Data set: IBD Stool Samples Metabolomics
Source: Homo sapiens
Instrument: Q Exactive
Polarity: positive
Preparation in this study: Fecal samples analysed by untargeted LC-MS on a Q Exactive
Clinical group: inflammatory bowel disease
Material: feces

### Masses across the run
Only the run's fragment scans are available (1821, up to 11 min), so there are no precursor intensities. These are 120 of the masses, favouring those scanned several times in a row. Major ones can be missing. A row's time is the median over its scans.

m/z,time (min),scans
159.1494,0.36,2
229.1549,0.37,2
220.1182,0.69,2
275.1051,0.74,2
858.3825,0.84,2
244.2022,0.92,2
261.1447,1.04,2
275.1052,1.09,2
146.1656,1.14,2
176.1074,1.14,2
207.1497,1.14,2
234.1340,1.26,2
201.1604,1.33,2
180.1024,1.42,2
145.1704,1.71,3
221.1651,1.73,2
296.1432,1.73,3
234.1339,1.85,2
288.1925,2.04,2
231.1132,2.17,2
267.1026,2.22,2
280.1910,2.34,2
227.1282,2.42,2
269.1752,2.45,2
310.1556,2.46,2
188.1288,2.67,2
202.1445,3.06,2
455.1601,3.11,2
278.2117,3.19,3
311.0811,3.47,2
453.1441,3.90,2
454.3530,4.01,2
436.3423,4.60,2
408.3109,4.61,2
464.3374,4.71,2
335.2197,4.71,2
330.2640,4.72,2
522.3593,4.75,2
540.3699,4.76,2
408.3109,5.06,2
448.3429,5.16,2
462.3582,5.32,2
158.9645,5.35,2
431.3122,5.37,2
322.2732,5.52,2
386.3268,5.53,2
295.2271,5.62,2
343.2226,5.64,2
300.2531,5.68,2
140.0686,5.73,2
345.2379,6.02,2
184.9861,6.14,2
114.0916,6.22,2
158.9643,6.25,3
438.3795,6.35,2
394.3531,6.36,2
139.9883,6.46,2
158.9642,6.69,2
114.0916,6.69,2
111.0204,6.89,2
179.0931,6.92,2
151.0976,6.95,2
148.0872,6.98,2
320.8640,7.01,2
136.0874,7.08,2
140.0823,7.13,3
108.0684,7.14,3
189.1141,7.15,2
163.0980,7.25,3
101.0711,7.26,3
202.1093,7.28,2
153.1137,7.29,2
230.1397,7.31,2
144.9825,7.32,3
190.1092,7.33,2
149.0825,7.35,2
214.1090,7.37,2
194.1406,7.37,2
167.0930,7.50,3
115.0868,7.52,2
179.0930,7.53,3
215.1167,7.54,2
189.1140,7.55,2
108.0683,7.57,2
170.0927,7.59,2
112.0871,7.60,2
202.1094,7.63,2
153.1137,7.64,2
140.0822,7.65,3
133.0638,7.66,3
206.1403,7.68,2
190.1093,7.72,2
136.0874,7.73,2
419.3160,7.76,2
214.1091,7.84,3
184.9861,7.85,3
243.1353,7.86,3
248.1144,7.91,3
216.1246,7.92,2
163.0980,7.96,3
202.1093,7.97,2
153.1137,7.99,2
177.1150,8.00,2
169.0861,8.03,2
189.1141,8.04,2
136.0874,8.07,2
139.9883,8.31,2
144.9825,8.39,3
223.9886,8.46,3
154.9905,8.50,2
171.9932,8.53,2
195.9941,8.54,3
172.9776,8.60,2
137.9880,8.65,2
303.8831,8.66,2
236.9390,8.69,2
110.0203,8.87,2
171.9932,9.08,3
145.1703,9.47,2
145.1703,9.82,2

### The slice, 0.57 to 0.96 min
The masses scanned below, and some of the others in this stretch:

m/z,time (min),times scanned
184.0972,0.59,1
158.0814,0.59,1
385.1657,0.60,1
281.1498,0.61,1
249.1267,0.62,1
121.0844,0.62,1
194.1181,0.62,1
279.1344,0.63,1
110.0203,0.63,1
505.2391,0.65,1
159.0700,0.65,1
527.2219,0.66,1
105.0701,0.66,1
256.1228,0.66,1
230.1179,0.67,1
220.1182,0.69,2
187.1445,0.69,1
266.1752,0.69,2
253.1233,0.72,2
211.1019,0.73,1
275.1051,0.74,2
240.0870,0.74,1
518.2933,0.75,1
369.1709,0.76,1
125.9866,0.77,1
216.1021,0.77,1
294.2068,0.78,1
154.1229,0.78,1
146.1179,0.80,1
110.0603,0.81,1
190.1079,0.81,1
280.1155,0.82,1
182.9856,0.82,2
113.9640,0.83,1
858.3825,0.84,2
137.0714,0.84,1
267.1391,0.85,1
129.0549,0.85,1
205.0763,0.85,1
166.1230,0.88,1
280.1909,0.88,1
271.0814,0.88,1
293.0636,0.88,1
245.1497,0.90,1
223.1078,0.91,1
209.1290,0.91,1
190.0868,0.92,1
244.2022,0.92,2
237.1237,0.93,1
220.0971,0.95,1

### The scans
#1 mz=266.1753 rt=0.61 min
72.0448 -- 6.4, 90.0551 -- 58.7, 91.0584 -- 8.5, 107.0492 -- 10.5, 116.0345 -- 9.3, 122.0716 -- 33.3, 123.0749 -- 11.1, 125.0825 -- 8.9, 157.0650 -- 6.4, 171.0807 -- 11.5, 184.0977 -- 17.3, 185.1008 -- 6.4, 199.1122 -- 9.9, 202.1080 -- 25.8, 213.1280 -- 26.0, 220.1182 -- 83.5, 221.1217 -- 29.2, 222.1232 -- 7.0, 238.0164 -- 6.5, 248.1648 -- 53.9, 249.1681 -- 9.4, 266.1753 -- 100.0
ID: Neutral losses: H2O to 248.1648. C15H24NO3+; most likely C15H23NO3 as [M+H]+. No structure assigned.

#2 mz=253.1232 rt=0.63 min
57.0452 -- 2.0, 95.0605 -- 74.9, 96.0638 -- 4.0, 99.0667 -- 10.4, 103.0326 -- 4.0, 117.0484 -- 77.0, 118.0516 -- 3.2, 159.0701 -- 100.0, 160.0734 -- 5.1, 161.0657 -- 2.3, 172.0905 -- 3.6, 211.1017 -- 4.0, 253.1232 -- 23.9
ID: Assigned ions: 159.0701 C5H11N4S+, 117.0484 C4H9N2S+, 95.0605 C5H7N2+. Composition C10H17N6S+; not identified further. Class: Azoles.

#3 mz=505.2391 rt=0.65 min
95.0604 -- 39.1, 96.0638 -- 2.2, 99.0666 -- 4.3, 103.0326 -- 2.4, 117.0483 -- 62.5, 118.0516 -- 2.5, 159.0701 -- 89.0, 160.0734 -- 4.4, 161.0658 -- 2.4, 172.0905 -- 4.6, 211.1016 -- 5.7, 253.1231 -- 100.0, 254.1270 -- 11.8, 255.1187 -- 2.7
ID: Composition C20H33N12S2+; not identified further. Class: Azoles.

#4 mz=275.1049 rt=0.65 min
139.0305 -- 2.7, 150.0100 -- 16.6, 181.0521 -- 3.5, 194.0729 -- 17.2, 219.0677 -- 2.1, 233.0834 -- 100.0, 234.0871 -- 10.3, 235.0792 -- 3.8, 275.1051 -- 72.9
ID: Assigned product ions: 233.0834 C9H14N4NaS+, 194.0729 C7H13N3NaS+, 150.0100 C4H5N3NaS+. Composition C10H16N6NaS+; not identified further. Class: Azoles.

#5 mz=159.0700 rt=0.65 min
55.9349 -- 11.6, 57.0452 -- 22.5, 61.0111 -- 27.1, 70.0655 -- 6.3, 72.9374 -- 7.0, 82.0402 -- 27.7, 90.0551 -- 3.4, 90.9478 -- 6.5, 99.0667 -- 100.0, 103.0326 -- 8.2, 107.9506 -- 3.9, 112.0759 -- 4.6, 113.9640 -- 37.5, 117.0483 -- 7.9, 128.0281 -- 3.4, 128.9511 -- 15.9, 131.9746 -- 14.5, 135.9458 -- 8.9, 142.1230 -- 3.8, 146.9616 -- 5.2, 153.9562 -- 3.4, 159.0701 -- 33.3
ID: C5H11N4S+; most likely C5H10N4S as [M+H]+. No structure assigned.
Ranked candidates for C5H10N4S [M+H]+: 1-cyano-2-methyl-3-(2-sulfanylethyl)guanidine, CN=C(NC#N)NCCS: 32% | 1-cyano-2-methyl-3-(1-sulfanylethyl)guanidine, CN=C(NC#N)NC(C)S: 4% | other: 64%

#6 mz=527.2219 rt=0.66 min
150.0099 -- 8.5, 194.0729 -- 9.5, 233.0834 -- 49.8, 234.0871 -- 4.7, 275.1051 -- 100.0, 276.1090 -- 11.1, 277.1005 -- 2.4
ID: Tentatively CN=C(NC#N)NCCSCC1N=CN=C1C (C10H16N6S, [2M+Na]+). Class: Azoles. Another ion of the same compound would help confirm this.

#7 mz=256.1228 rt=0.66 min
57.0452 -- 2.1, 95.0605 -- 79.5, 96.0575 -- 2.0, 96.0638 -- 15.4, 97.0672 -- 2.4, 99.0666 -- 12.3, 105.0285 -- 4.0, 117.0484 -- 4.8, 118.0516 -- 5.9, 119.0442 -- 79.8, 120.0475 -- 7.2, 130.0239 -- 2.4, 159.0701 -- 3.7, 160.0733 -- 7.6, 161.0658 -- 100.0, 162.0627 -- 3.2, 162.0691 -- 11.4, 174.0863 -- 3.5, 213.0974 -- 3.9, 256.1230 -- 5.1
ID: By mass alone: 99.0666 C3H7N4+, 95.0605 C5H7N2+.

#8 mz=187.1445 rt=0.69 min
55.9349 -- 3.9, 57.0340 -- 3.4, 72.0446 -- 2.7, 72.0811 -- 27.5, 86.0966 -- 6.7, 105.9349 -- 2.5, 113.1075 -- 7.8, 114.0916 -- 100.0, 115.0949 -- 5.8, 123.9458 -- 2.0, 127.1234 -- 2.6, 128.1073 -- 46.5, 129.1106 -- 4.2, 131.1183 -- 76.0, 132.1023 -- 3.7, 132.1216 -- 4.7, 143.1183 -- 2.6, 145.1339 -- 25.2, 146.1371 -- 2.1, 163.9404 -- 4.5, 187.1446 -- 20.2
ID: Fragment formulas: 131.1183 C6H15N2O+, 114.0916 C6H12NO+. C9H19N2O2+; most likely C9H18N2O2 as [M+H]+. No structure assigned. Class: Carboxylic acids and derivatives.
Ranked candidates for C9H18N2O2 [M+H]+: N-(4-acetamidobutyl)propanamide, CCC(=O)NCCCCNC(C)=O (in silico): 23% | other: 77%

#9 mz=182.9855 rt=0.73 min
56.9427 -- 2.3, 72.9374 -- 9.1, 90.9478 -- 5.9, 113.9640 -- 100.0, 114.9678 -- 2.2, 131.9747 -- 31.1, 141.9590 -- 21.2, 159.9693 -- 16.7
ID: Likely inorganic or metal-containing ion.

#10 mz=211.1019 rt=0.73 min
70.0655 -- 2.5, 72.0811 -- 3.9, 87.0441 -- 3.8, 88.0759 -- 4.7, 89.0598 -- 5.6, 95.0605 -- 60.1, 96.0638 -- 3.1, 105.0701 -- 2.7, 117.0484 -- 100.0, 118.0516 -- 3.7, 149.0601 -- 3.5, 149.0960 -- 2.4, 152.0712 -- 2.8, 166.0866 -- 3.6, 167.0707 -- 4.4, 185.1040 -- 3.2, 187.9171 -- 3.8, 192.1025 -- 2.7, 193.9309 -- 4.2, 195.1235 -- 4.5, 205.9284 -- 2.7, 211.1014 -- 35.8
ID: By mass alone: 95.0605 C5H7N2+, 89.0598 C4H9O2+. Candidate ion formulas, none certain: C9H15N4S+, score 0.08.

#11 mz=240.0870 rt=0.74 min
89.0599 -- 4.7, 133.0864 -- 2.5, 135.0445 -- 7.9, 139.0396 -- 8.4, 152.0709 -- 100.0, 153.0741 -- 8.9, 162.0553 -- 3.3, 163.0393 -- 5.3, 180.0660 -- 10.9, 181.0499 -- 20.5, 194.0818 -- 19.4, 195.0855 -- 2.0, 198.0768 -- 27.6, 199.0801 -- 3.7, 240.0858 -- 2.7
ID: Neutral formula C11H13NO5 ([M+H]+); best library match N-Acetyl-3-hydroxy-L-tyrosine, SMILES CC(=O)NC(Cc1ccc(O)c(O)c1)C(=O)O. Belongs to Organic acids and derivatives > Carboxylic acids and derivatives.

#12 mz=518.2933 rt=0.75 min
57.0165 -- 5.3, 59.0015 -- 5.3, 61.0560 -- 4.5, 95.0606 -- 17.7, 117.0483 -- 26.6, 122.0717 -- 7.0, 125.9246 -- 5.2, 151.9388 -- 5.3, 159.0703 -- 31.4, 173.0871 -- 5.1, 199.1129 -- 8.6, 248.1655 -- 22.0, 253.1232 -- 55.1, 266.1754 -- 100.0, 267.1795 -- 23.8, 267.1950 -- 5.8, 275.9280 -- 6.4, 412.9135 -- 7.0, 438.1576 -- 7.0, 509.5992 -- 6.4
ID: By mass alone: 122.0717 C6H8N3+, 95.0606 C5H7N2+.

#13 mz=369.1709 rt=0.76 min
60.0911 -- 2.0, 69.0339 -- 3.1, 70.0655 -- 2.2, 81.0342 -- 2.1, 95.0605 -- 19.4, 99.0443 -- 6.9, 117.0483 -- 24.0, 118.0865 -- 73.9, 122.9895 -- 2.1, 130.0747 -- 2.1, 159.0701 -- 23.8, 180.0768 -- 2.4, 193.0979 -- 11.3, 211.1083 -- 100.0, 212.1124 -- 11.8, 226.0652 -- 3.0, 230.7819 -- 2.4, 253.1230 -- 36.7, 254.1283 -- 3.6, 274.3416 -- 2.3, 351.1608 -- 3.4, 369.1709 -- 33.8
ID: By mass alone: 118.0865 C5H12NO2+, 99.0443 C5H7O2+, 95.0605 C5H7N2+. Candidate ion formulas, none certain: C15H25N6O3S+, score 0.72. The first would be C15H24N6O3S as [M+H]+.

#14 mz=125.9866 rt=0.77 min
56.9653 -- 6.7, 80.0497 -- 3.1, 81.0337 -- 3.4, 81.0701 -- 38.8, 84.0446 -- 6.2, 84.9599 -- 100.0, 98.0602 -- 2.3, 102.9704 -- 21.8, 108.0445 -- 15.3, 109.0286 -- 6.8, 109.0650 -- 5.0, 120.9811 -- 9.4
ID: Probably not a sample metabolite as such: calcium adduct ion, CaC3H4NO2+.

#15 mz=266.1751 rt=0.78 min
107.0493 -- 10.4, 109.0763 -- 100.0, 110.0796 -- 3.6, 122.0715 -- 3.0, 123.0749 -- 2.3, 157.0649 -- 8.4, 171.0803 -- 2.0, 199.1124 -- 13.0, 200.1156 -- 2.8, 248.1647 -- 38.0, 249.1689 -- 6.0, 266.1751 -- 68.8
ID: Neutral losses: H2O to 248.1647. Assigned ions: 248.1647 C15H22NO2+, 199.1124 C14H15O+, 107.0493 C7H7O+. Best ion formula, uncertain: C15H24NO3+.

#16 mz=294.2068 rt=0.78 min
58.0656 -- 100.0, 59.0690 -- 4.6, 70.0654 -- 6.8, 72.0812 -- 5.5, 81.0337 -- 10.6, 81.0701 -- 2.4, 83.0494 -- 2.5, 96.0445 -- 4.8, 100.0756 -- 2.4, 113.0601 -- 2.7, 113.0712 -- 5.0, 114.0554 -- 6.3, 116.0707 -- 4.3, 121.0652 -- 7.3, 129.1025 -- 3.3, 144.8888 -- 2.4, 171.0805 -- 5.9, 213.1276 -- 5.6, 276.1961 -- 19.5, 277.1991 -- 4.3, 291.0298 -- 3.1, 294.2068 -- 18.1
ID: Composition C17H28NO3+; not identified further. Class: Phenol ethers.

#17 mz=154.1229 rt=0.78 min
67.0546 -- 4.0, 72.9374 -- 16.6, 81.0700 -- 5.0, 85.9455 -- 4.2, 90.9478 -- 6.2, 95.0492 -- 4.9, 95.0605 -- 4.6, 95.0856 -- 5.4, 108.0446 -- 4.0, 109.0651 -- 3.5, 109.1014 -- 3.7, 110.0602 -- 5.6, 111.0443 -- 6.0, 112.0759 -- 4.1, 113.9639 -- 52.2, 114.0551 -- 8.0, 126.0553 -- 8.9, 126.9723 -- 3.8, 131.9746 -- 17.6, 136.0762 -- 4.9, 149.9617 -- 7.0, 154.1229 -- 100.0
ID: Best ion formula, uncertain: C9H16NO+. This scan alone may not settle the call.

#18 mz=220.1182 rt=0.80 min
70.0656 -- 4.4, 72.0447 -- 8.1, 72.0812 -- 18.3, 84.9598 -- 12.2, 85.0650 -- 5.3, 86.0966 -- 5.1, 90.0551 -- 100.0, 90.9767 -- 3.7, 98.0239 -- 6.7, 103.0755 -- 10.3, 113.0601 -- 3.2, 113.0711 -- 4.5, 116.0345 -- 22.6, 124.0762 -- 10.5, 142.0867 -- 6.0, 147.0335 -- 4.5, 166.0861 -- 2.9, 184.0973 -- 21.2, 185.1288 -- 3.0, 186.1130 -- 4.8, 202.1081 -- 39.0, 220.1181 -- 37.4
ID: Peaks explained: 202.1081 C9H16NO4+, 184.0973 C9H14NO3+, 116.0345 C4H6NO3+, 90.0551 C3H8NO2+. C9H17NO5, [M+H]+: pantothenic acid or an isomer (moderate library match). CC(C)(CO)C(O)C(=O)NCCC(=O)O. Class: Organic oxygen compounds > Organooxygen compounds.

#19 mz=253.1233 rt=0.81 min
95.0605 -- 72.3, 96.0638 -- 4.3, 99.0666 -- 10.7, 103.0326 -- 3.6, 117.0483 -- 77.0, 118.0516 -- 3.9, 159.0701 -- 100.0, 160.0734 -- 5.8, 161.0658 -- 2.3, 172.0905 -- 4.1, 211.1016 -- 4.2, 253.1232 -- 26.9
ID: Fragments: 159.0701 C5H11N4S+, 117.0483 C4H9N2S+. Composition C10H17N6S+; not identified further. Class: Azoles.

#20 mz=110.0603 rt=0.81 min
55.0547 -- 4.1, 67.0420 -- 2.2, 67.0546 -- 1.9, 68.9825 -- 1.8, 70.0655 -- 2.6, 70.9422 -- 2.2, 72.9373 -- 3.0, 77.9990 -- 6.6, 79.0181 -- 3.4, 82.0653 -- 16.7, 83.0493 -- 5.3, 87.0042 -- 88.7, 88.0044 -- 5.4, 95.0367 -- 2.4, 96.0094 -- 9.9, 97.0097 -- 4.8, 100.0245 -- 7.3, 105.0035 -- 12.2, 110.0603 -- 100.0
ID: Neutral losses: CO to 82.0653. Best ion formula, uncertain: C6H8NO+. This scan alone may not settle the call.

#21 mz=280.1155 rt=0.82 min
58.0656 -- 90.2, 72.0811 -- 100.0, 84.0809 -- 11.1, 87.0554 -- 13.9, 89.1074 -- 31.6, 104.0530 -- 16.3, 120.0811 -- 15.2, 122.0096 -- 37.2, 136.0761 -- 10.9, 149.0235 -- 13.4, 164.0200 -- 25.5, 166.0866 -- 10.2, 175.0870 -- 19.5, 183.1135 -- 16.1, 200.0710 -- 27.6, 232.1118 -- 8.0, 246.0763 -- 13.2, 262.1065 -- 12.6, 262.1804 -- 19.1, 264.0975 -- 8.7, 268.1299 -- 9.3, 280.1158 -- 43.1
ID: Best ion formula, uncertain: C12H19NNaO5+. Another ion of the same compound would help confirm this.

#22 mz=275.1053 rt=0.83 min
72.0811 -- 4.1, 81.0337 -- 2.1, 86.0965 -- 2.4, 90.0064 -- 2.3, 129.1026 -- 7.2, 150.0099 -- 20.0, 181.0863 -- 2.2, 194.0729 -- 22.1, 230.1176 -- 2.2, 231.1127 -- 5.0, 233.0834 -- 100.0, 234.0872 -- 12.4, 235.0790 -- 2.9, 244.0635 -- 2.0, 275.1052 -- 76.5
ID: Elutes with scan 6, and the two masses fit one molecule, C10H16N6S, as [2M+Na]+ there and [M+Na]+ here. Assigned ions: 233.0834 C9H14N4NaS+, 194.0729 C7H13N3NaS+, 150.0099 C4H5N3NaS+, 72.0811 C4H10N+. Tentatively CN=C(NC#N)NCCSCC1N=CN=C1C (C10H16N6S, [M+Na]+). Class: Azoles.
Ranked candidates for C10H16N6S [M+Na]+: CN=C(NC#N)NCCSCC1N=CN=C1C: 55% | other: 45%

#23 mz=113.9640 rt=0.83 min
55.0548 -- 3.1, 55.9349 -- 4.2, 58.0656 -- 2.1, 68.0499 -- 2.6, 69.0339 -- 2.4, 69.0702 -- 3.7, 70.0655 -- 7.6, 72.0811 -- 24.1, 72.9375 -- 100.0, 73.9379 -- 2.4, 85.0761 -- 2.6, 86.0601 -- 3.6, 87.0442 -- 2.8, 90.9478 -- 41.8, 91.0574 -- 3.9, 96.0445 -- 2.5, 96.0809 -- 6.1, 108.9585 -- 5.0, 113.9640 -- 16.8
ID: Probably not a sample metabolite as such: iron adduct ion, FeC2H4NO+.

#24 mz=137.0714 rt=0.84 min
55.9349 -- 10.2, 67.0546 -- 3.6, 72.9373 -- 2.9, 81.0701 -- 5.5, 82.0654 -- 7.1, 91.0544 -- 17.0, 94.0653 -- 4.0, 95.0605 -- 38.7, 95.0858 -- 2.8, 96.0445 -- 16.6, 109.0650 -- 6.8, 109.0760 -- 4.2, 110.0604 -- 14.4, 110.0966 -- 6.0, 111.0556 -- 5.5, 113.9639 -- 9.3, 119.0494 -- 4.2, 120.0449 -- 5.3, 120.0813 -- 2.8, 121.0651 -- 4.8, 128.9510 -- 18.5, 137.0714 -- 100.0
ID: Fragments: 110.0604 C6H8NO+, 96.0445 C5H6NO+, 95.0605 C5H7N2+. Composition C7H9N2O+; not identified further.

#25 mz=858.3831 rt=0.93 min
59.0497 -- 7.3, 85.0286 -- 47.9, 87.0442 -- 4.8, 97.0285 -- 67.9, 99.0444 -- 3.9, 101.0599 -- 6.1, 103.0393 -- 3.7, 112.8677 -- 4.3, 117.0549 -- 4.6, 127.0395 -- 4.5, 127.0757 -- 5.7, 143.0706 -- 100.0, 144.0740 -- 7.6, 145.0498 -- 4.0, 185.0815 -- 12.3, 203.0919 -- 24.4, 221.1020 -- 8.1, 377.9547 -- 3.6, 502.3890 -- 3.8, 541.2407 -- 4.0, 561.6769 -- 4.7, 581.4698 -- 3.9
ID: Best ion formula, uncertain: C33H64NO24+.

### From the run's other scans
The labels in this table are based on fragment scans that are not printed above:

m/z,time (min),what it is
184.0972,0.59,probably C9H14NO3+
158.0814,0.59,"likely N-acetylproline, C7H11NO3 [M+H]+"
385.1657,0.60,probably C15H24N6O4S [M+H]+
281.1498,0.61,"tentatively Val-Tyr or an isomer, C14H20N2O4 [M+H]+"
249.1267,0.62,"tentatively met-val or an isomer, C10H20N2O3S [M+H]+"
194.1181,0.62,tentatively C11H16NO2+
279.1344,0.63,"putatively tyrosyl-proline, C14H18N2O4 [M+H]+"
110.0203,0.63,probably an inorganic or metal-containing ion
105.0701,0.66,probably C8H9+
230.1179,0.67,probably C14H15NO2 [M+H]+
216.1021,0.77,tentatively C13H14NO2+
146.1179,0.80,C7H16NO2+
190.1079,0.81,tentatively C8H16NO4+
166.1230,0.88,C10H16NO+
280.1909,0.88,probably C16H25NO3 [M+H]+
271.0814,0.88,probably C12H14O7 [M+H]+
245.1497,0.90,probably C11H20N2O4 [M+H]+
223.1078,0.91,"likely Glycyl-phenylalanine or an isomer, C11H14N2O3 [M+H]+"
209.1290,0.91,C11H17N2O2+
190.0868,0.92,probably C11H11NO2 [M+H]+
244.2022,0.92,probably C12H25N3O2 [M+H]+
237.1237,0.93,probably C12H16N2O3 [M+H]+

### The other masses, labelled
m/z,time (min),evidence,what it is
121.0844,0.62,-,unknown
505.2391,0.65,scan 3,C20H33N12S2+
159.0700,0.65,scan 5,probably C5H10N4S [M+H]+
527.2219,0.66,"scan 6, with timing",probably [2M+Na]+ of the molecule that gives 275.1051 (tentatively CN=C(NC#N)NCCSCC1N=CN=C1C)
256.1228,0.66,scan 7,unknown
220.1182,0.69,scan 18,"tentatively pantothenic acid or an isomer, C9H17NO5 [M+H]+"
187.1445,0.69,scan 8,probably C9H18N2O2 [M+H]+
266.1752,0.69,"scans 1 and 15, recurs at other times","probably C15H23NO3 [M+H]+ (perhaps background, or a peak's tail)"
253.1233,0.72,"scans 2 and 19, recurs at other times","C10H17N6S+ (perhaps background, or a peak's tail)"
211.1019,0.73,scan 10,unknown
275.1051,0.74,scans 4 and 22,"tentatively CN=C(NC#N)NCCSCC1N=CN=C1C, C10H16N6S [M+Na]+"
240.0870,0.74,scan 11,"putatively N-Acetyl-3-hydroxy-L-tyrosine, C11H13NO5 [M+H]+"
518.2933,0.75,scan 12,unknown
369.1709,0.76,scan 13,unknown
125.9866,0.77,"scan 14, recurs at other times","probably a calcium adduct ion (perhaps background, or a peak's tail)"
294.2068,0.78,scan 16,C17H28NO3+
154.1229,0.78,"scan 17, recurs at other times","tentatively C9H16NO+ (perhaps background, or a peak's tail)"
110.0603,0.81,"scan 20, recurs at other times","tentatively C6H8NO+ (perhaps background, or a peak's tail)"
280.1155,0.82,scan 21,tentatively C12H19NNaO5+
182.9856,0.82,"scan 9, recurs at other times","probably an inorganic or metal-containing ion (perhaps background, or a peak's tail)"
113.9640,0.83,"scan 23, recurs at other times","probably an iron adduct ion (perhaps background, or a peak's tail)"
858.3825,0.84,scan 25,tentatively C33H64NO24+
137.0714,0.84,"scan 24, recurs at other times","C7H9N2O+ (perhaps background, or a peak's tail)"
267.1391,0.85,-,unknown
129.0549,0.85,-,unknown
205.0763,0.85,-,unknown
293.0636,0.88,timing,probably [M+Na]+ of the molecule that gives 271.0814 (C12H14O7)
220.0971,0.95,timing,probably [M+H-NH3]+ of the molecule that gives 237.1237 (C12H16N2O3)

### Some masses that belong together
- At 0.74 min, 2 masses probably come from one molecule, tentatively CN=C(NC#N)NCCSCC1N=CN=C1C (C10H16N6S): 275.1051 [M+Na]+ and 527.2219 [2M+Na]+.
- At 0.88 min, 2 masses probably come from one molecule, C12H14O7: 271.0814 [M+H]+ and 293.0636 [M+Na]+.
- At 0.93 min, 2 masses probably come from one molecule, C12H16N2O3: 237.1237 [M+H]+ and 220.0971 [M+H-NH3]+.